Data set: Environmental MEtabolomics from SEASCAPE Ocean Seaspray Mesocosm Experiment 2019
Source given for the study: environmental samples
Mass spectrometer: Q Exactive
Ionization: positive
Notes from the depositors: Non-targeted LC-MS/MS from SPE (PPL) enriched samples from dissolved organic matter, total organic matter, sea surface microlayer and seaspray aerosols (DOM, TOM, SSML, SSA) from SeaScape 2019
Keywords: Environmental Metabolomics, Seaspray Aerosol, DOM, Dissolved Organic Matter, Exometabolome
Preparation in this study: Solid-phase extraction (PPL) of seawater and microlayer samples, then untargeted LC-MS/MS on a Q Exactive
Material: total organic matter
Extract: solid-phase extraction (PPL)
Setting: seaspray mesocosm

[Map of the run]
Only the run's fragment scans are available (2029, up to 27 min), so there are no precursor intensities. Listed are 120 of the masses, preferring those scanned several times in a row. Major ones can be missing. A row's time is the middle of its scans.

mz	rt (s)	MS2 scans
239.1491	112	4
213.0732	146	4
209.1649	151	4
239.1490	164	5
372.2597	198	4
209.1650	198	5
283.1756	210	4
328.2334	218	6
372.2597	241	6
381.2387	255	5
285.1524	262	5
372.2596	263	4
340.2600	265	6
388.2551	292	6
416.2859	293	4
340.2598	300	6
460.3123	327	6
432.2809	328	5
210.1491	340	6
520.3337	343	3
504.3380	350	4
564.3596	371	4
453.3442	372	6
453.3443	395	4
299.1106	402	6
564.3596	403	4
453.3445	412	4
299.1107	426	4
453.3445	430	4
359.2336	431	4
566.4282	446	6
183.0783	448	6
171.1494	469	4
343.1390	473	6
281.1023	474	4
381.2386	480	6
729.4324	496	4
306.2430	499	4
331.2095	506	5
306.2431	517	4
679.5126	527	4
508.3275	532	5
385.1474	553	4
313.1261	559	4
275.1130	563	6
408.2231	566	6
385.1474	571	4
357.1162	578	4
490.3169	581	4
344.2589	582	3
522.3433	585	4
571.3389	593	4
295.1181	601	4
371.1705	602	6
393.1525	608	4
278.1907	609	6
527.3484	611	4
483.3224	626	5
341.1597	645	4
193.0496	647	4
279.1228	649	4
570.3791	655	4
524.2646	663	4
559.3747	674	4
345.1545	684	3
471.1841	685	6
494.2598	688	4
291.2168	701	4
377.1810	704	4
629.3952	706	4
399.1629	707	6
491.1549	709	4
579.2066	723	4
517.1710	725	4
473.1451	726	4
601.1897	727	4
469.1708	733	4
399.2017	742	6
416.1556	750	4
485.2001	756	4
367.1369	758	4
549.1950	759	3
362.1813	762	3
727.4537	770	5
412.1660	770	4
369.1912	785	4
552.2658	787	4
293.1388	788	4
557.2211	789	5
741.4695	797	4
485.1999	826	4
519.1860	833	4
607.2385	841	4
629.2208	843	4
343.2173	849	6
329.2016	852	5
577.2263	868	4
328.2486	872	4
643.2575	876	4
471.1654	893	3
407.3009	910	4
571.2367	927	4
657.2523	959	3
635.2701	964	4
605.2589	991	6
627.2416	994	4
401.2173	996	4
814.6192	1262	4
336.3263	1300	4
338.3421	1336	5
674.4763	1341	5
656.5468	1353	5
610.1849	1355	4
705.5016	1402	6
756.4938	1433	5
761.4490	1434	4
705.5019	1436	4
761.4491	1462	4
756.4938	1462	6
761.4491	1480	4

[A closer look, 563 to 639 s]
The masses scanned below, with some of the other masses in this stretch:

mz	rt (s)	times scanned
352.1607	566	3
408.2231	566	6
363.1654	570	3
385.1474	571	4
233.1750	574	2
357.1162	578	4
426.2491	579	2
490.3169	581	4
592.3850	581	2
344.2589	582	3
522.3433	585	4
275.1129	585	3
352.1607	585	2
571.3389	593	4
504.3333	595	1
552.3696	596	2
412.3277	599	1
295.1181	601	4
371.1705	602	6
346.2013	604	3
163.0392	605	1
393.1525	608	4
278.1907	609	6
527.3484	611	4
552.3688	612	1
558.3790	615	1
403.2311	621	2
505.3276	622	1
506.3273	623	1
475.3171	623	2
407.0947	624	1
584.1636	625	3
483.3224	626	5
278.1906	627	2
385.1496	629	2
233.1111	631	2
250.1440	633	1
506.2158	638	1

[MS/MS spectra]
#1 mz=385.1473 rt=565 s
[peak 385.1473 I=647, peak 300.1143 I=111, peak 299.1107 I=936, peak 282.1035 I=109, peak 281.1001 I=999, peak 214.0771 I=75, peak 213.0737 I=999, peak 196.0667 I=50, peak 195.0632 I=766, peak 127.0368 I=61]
Likely CC(O)CC(=O)OC(C)CC(=O)OC(C)CC(=O)OC(C)CC(=O)O (C16H26O9, [M+Na]+). Confidence 0.78. Class: Carboxylic acids and derivatives.
Assigned peaks: 385.1473 C16H26NaO9+ precursor | 299.1107 C12H20NaO7+ (loss of C4H6O2) | 281.1001 C12H18NaO6+ (loss of C4H8O3) | 213.0737 C8H14NaO5+ (loss of C8H12O4) | 195.0632 C8H12NaO4+ (loss of C8H14O5) | 127.0368 C4H8NaO3+
Possible structures for C16H26O9 [M+Na]+ (probability): CC(O)CC(=O)OC(C)CC(=O)OC(C)CC(=O)OC(C)CC(=O)O, p=0.78 | something else, p=0.22

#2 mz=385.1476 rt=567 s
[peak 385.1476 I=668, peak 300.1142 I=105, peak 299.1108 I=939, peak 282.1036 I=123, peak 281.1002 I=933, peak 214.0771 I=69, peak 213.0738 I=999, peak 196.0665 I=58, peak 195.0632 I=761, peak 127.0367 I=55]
Likely CC(O)CC(=O)OC(C)CC(=O)OC(C)CC(=O)OC(C)CC(=O)O (C16H26O9, [M+Na]+). Confidence 0.78. Class: Carboxylic acids and derivatives.
Assigned peaks: 385.1476 C16H26NaO9+ precursor | 299.1108 C12H20NaO7+ (loss of C4H6O2) | 281.1002 C12H18NaO6+ (loss of C4H8O3) | 213.0738 C8H14NaO5+ (loss of C8H12O4) | 195.0632 C8H12NaO4+ (loss of C8H14O5) | 127.0367 C4H8NaO3+
Possible structures for C16H26O9 [M+Na]+ (probability): CC(O)CC(=O)OC(C)CC(=O)OC(C)CC(=O)OC(C)CC(=O)O, p=0.78 | something else, p=0.22

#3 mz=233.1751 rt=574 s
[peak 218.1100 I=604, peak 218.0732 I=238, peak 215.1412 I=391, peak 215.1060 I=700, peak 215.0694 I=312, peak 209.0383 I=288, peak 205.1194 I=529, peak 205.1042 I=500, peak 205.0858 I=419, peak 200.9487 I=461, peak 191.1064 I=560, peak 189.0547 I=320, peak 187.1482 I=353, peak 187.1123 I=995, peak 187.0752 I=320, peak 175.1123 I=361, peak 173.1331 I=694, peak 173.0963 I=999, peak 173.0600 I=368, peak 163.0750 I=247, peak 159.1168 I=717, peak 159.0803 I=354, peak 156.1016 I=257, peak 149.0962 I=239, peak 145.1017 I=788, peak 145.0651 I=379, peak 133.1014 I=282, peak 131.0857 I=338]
Formula: undetermined. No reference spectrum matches.

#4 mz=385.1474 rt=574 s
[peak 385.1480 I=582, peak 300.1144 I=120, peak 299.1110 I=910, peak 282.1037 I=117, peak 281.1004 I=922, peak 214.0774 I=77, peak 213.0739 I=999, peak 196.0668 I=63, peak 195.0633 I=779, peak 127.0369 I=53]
Likely CC(O)CC(=O)OC(C)CC(=O)OC(C)CC(=O)OC(C)CC(=O)O (C16H26O9, [M+Na]+). Confidence 0.78. Class: Carboxylic acids and derivatives.
Assigned peaks: 385.1480 C16H26NaO9+ precursor | 299.1110 C12H20NaO7+ (loss of C4H6O2) | 281.1004 C12H18NaO6+ (loss of C4H8O3) | 213.0739 C8H14NaO5+ (loss of C8H12O4) | 195.0633 C8H12NaO4+ (loss of C8H14O5) | 127.0369 C4H8NaO3+
Possible structures for C16H26O9 [M+Na]+ (probability): CC(O)CC(=O)OC(C)CC(=O)OC(C)CC(=O)OC(C)CC(=O)O, p=0.78 | something else, p=0.22

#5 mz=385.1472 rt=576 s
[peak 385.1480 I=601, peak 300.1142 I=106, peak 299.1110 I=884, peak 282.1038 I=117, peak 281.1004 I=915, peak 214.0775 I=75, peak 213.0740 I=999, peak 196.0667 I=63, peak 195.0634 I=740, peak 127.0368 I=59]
Likely CC(O)CC(=O)OC(C)CC(=O)OC(C)CC(=O)OC(C)CC(=O)O (C16H26O9, [M+Na]+). Confidence 0.78. Class: Carboxylic acids and derivatives.
Assigned peaks: 385.1480 C16H26NaO9+ precursor | 299.1110 C12H20NaO7+ (loss of C4H6O2) | 281.1004 C12H18NaO6+ (loss of C4H8O3) | 213.0740 C8H14NaO5+ (loss of C8H12O4) | 195.0634 C8H12NaO4+ (loss of C8H14O5) | 127.0368 C4H8NaO3+
Possible structures for C16H26O9 [M+Na]+ (probability): CC(O)CC(=O)OC(C)CC(=O)OC(C)CC(=O)OC(C)CC(=O)O, p=0.78 | something else, p=0.22

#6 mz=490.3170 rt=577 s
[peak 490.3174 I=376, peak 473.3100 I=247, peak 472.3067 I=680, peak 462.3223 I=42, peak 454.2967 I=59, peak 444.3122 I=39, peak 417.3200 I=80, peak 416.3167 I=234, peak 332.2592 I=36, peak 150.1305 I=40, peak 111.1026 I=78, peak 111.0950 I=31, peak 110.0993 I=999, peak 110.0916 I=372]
C28H44NO6+; most likely C28H43NO6 as [M+H]+. No structure assigned.

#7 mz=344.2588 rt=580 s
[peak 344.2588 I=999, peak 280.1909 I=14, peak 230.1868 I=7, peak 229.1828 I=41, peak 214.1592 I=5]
Best ion formula, uncertain: C22H34NO2+. Confidence 0.52.
Assigned peaks: 344.2588 C22H34NO2+ precursor | 229.1828 C16H23N+• | 214.1592 C15H20N+ (loss of C7H14O2)

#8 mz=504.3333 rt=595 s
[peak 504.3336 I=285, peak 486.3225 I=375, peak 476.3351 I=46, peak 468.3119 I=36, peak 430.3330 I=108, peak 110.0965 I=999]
C29H46NO6+; most likely C29H45NO6 as [M+H]+. No structure assigned. Confidence 0.91.
Assigned peaks: 504.3336 C29H46NO6+ precursor | 486.3225 C29H44NO5+ (loss of H2O) | 430.3330 C27H44NO3+ (loss of C2H2O3) | 110.0965 C7H12N+

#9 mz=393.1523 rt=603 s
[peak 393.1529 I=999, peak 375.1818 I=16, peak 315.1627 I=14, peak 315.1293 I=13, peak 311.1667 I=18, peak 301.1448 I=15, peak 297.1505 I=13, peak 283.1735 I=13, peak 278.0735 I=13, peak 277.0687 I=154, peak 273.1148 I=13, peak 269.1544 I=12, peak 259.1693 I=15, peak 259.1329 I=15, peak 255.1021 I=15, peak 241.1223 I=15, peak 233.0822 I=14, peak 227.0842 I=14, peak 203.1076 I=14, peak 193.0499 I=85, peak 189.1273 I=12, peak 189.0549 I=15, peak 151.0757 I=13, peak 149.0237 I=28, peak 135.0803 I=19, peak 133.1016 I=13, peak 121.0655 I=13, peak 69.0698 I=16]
Best ion formula, uncertain: C18H26NaO8+. Confidence 0.59.
Assigned peaks: 393.1529 C18H26NaO8+ precursor | 277.0687 C12H14NaO6+ (loss of C6H12O2) | 259.1329 C16H19O3+ | 255.1021 C16H15O3+ | 241.1223 C16H17O2+ | 203.1076 C13H15O2+ (loss of C5H11NaO6) | 193.0499 C10H9O4+ | 189.1273 C13H17O+ | 189.0549 C11H9O3+ | 151.0757 C9H11O2+ | 149.0237 C8H5O3+ | 135.0803 C9H11O+ | 133.1016 C10H13+ | 121.0655 C8H9O+ | 69.0698 C5H9+

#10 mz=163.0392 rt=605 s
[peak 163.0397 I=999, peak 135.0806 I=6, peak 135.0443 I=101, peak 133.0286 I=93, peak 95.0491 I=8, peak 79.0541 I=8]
Composition C9H7O3+; not identified further. Confidence 1.00.
Assigned peaks: 163.0397 C9H7O3+ precursor | 135.0443 C8H7O2+ (loss of CO) | 133.0286 C8H5O2+ (loss of CH2O) | 79.0541 C6H7+ (loss of C3O3)

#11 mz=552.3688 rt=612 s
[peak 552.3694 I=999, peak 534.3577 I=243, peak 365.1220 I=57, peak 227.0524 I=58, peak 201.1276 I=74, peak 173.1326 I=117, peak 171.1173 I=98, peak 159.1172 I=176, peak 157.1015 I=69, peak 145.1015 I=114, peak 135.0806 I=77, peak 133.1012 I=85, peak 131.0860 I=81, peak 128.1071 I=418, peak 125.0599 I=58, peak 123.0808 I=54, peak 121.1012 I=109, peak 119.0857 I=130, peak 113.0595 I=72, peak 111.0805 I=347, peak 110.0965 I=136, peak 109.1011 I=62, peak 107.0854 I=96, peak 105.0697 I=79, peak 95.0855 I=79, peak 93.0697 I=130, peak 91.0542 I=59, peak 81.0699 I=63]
Composition C34H50NO5+; not identified further. Confidence 0.94.
Assigned peaks: 552.3694 C34H50NO5+ precursor | 534.3577 C34H48NO4+ (loss of H2O) | 201.1276 C14H17O+ | 173.1326 C13H17+ | 171.1173 C13H15+ | 159.1172 C12H15+ | 157.1015 C12H13+ | 145.1015 C11H13+ | 135.0806 C9H11O+ | 133.1012 C10H13+ | 131.0860 C10H11+ | 128.1071 C7H14NO+ | 125.0599 C7H9O2+ | 123.0808 C8H11O+ | 121.1012 C9H13+ | 119.0857 C9H11+ | 113.0595 C6H9O2+ | 111.0805 C7H11O+ | 110.0965 C7H12N+ | 109.1011 C8H13+ | 107.0854 C8H11+ | 105.0697 C8H9+ | 95.0855 C7H11+ | 93.0697 C7H9+ | 91.0542 C7H7+ | 81.0699 C6H9+

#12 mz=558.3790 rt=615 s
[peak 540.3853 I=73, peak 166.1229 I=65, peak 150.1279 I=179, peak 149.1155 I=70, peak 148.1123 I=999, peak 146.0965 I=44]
Ranked ion formulas (unconfirmed): C33H52NO6+, score 0.68. Under C33H52NO6+: assigned product ions: 166.1229 C10H16NO+, 150.1279 C10H16N+, 148.1123 C10H14N+, 146.0965 C10H12N+. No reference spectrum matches.

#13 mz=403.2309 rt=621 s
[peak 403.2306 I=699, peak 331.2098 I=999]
C18H36NaO8+; most likely C18H36O8 as [M+Na]+. No structure assigned. Confidence 0.90. Class: Carboxylic acids and derivatives. A better scan would help confirm this.
Assigned peaks: 403.2306 C18H36NaO8+ precursor | 331.2098 C15H32NaO6+ (loss of C3H4O2)
Possible structures for C18H36O8 [M+Na]+ (probability): CCC(C)COCCOCCOCCOCCOCCOCCC(=O)O, p=0.07 | CCCCCOCCOCCOCCOCCOCCOCCC(=O)O, p=0.04 | something else, p=0.89

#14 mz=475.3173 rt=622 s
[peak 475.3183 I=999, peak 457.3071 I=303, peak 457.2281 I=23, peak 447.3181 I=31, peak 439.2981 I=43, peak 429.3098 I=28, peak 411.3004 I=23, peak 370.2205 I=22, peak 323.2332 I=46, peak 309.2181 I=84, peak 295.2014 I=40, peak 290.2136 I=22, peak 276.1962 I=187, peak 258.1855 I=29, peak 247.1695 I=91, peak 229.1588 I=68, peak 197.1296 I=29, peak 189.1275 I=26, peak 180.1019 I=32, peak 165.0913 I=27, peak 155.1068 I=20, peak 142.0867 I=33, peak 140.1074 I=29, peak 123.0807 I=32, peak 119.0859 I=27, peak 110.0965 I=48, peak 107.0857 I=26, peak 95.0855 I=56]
Composition C27H43N2O5+; not identified further. Confidence 0.96.
Assigned peaks: 475.3183 C27H43N2O5+ precursor | 457.3071 C27H41N2O4+ (loss of H2O) | 411.3004 C26H39N2O2+ (loss of CH2O2 + H2O) | 323.2332 C18H31N2O3+ (loss of C9H12O2) | 309.2181 C17H29N2O3+ (loss of C10H14O2) | 295.2014 C16H27N2O3+ (loss of C11H16O2) | 276.1962 C17H26NO2+ (loss of C10H17NO3) | 258.1855 C17H24NO+ | 247.1695 C16H23O2+ | 229.1588 C16H21O+ | 197.1296 C10H17N2O2+ | 189.1275 C13H17O+ | 180.1019 C10H14NO2+ | 165.0913 C10H13O2+ | 155.1068 C9H15O2+ | 142.0867 C7H12NO2+ | 140.1074 C8H14NO+ | 123.0807 C8H11O+ | 119.0859 C9H11+ | 110.0965 C7H12N+ | 107.0857 C8H11+ | 95.0855 C7H11+

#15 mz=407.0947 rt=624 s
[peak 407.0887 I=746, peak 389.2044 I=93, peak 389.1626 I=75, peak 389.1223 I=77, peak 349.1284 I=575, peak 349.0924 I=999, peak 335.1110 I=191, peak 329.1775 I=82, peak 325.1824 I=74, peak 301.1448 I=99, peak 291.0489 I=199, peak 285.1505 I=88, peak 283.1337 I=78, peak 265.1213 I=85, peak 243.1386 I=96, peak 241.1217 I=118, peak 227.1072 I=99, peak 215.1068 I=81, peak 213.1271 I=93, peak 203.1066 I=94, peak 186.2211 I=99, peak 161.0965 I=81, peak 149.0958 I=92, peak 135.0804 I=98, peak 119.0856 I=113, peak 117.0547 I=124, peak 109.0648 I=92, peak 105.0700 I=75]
Low-mass fragments fit 149.0958 C10H13O+, 135.0804 C9H11O+, 119.0856 C9H11+, 117.0547 C5H9O3+, 109.0648 C7H9O+, 105.0700 C8H9+. Formula: undetermined. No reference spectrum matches.

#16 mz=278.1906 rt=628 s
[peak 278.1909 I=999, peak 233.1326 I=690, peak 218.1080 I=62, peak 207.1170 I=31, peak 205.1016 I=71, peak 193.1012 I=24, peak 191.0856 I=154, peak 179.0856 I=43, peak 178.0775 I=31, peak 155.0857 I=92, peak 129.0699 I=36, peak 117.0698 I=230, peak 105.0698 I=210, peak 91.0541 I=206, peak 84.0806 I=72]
Putatively Amitriptyline (C20H23N, [M+H]+): CN(C)CCC=C1c2ccccc2CCc2ccccc21. Class: Benzenoids / Dibenzocycloheptenes.
Assigned peaks: 278.1909 C20H24N+ precursor | 233.1326 C18H17+ (loss of C2H7N) | 207.1170 C16H15+ (piece *C=C1c2ccccc2CCc2ccccc21) | 205.1016 C16H13+ (piece *C=C1c2ccccc2CCc2ccccc21) | 193.1012 C15H13+ (loss of C5H11N) | 191.0856 C15H11+ (loss of C5H13N) | 179.0856 C14H11+ (loss of C6H13N) | 155.0857 C12H11+ (loss of C8H13N) | 129.0699 C10H9+ (loss of C10H15N) | 117.0698 C9H9+ (loss of C11H15N) | 105.0698 C8H9+ (loss of C12H15N) | 91.0541 C7H7+ benzyl/tropylium | 84.0806 C5H10N+ (loss of C15H14)

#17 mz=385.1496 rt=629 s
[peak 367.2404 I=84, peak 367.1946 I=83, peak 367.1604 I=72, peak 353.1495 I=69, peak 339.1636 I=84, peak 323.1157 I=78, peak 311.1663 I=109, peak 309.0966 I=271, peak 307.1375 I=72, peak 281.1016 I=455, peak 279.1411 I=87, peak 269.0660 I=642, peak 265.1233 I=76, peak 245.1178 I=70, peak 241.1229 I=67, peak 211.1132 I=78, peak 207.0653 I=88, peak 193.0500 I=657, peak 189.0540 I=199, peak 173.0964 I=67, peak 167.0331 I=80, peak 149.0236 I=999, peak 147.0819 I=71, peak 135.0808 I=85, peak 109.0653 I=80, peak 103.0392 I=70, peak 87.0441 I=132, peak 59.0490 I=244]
Best ion formula, uncertain: C18H25O9+. Confidence 0.63.
Assigned peaks: 309.0966 C15H17O7+ (loss of C3H8O2) | 281.1016 C14H17O6+ (loss of C4H8O3) | 269.0660 C12H13O7+ (loss of C6H12O2) | 245.1178 C15H17O3+ (loss of C3H8O6) | 241.1229 C16H17O2+ | 207.0653 C11H11O4+ (loss of C7H14O5) | 193.0500 C10H9O4+ (loss of C8H16O5) | 189.0540 C11H9O3+ (loss of C7H16O6) | 173.0964 C12H13O+ | 167.0331 C8H7O4+ | 149.0236 C8H5O3+ | 135.0808 C9H11O+ | 109.0653 C7H9O+ | 103.0392 C4H7O3+ | 87.0441 C4H7O2+ | 59.0490 C3H7O+

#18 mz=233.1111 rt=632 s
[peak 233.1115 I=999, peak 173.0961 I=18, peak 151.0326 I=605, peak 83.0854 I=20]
C13H17N2S+; most likely C13H16N2S as [M+H]+. No structure assigned. Confidence 0.96.
Assigned peaks: 233.1115 C13H17N2S+ precursor | 151.0326 C7H7N2S+ (loss of C6H10)
Possible structures for C13H16N2S [M+H]+ (probability): N-Cyclohexyl-1,3-benzothiazol-2-amine, c1ccc2sc(NC3CCCCC3)nc2c1, p=0.33 | something else, p=0.67

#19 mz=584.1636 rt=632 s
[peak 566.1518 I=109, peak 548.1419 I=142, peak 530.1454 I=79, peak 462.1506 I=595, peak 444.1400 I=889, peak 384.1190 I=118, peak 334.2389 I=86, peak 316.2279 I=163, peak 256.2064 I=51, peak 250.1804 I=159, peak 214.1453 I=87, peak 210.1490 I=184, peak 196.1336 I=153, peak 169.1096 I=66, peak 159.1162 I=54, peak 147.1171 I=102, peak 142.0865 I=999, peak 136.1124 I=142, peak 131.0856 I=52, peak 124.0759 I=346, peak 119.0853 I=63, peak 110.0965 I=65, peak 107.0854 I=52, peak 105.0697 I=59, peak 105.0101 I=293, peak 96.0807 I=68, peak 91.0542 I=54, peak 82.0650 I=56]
Losses from the precursor: H2O to 566.1518, 2 H2O to 548.1419. Low-mass fragments fit 147.1171 C11H15+, 142.0865 C7H12NO2+, 136.1124 C9H14N+, 131.0856 C10H11+, 124.0759 C7H10NO+, 119.0853 C9H11+, 110.0965 C7H12N+, 107.0854 C8H11+, 105.0697 C8H9+, 96.0807 C6H10N+, 91.0542 C7H7+, 82.0650 C5H8N+. Ranked ion formulas (unconfirmed): C26H36NO8P2S+, score 0.09. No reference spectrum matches.

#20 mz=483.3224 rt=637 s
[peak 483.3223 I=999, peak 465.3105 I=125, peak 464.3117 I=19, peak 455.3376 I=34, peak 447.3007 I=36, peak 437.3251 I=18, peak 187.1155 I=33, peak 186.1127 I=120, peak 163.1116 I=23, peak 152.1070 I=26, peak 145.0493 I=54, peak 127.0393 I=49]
Composition C29H43N2O4+; not identified further. Confidence 0.91.
Assigned peaks: 483.3223 C29H43N2O4+ precursor | 465.3105 C29H41N2O3+ (loss of H2O) | 447.3007 C29H39N2O2+ (loss of 2 H2O) | 186.1127 C9H16NO3+ | 163.1116 C11H15O+ | 152.1070 C9H14NO+ | 145.0493 C6H9O4+ | 127.0393 C6H7O3+

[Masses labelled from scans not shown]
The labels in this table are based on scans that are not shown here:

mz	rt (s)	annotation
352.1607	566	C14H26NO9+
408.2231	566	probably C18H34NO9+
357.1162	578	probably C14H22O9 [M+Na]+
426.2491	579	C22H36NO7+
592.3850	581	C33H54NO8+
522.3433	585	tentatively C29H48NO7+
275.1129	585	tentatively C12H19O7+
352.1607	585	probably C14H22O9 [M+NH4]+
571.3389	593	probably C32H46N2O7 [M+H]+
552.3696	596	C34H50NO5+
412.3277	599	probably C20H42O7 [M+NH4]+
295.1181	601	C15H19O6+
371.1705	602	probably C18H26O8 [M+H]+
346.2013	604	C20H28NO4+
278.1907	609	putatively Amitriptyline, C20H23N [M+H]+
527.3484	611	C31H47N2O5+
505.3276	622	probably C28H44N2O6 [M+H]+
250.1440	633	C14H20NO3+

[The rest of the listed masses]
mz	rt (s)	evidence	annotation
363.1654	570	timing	probably [M+H]+ of the molecule that gives 385.1474 (C16H26O9)
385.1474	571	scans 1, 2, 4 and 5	likely CC(O)CC(=O)OC(C)CC(=O)OC(C)CC(=O)OC(C)CC(=O)O, C16H26O9 [M+Na]+
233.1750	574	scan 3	unassigned
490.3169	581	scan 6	probably C28H43NO6 [M+H]+
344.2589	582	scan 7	tentatively C22H34NO2+
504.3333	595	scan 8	probably C29H45NO6 [M+H]+
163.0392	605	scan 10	C9H7O3+
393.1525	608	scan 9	tentatively C18H26NaO8+
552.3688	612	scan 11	C34H50NO5+
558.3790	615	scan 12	unassigned
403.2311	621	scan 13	probably C18H36O8 [M+Na]+
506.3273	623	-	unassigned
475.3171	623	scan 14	C27H43N2O5+
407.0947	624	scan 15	unassigned
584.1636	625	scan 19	unassigned
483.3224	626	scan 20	C29H43N2O4+
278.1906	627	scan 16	putatively Amitriptyline, C20H23N [M+H]+
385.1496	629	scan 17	tentatively C18H25O9+
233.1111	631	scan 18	probably C13H16N2S [M+H]+
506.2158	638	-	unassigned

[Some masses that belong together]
- At 571 s, 2 masses probably come from one molecule, likely CC(O)CC(=O)OC(C)CC(=O)OC(C)CC(=O)OC(C)CC(=O)O (C16H26O9): 385.1474 [M+Na]+ and 363.1654 [M+H]+.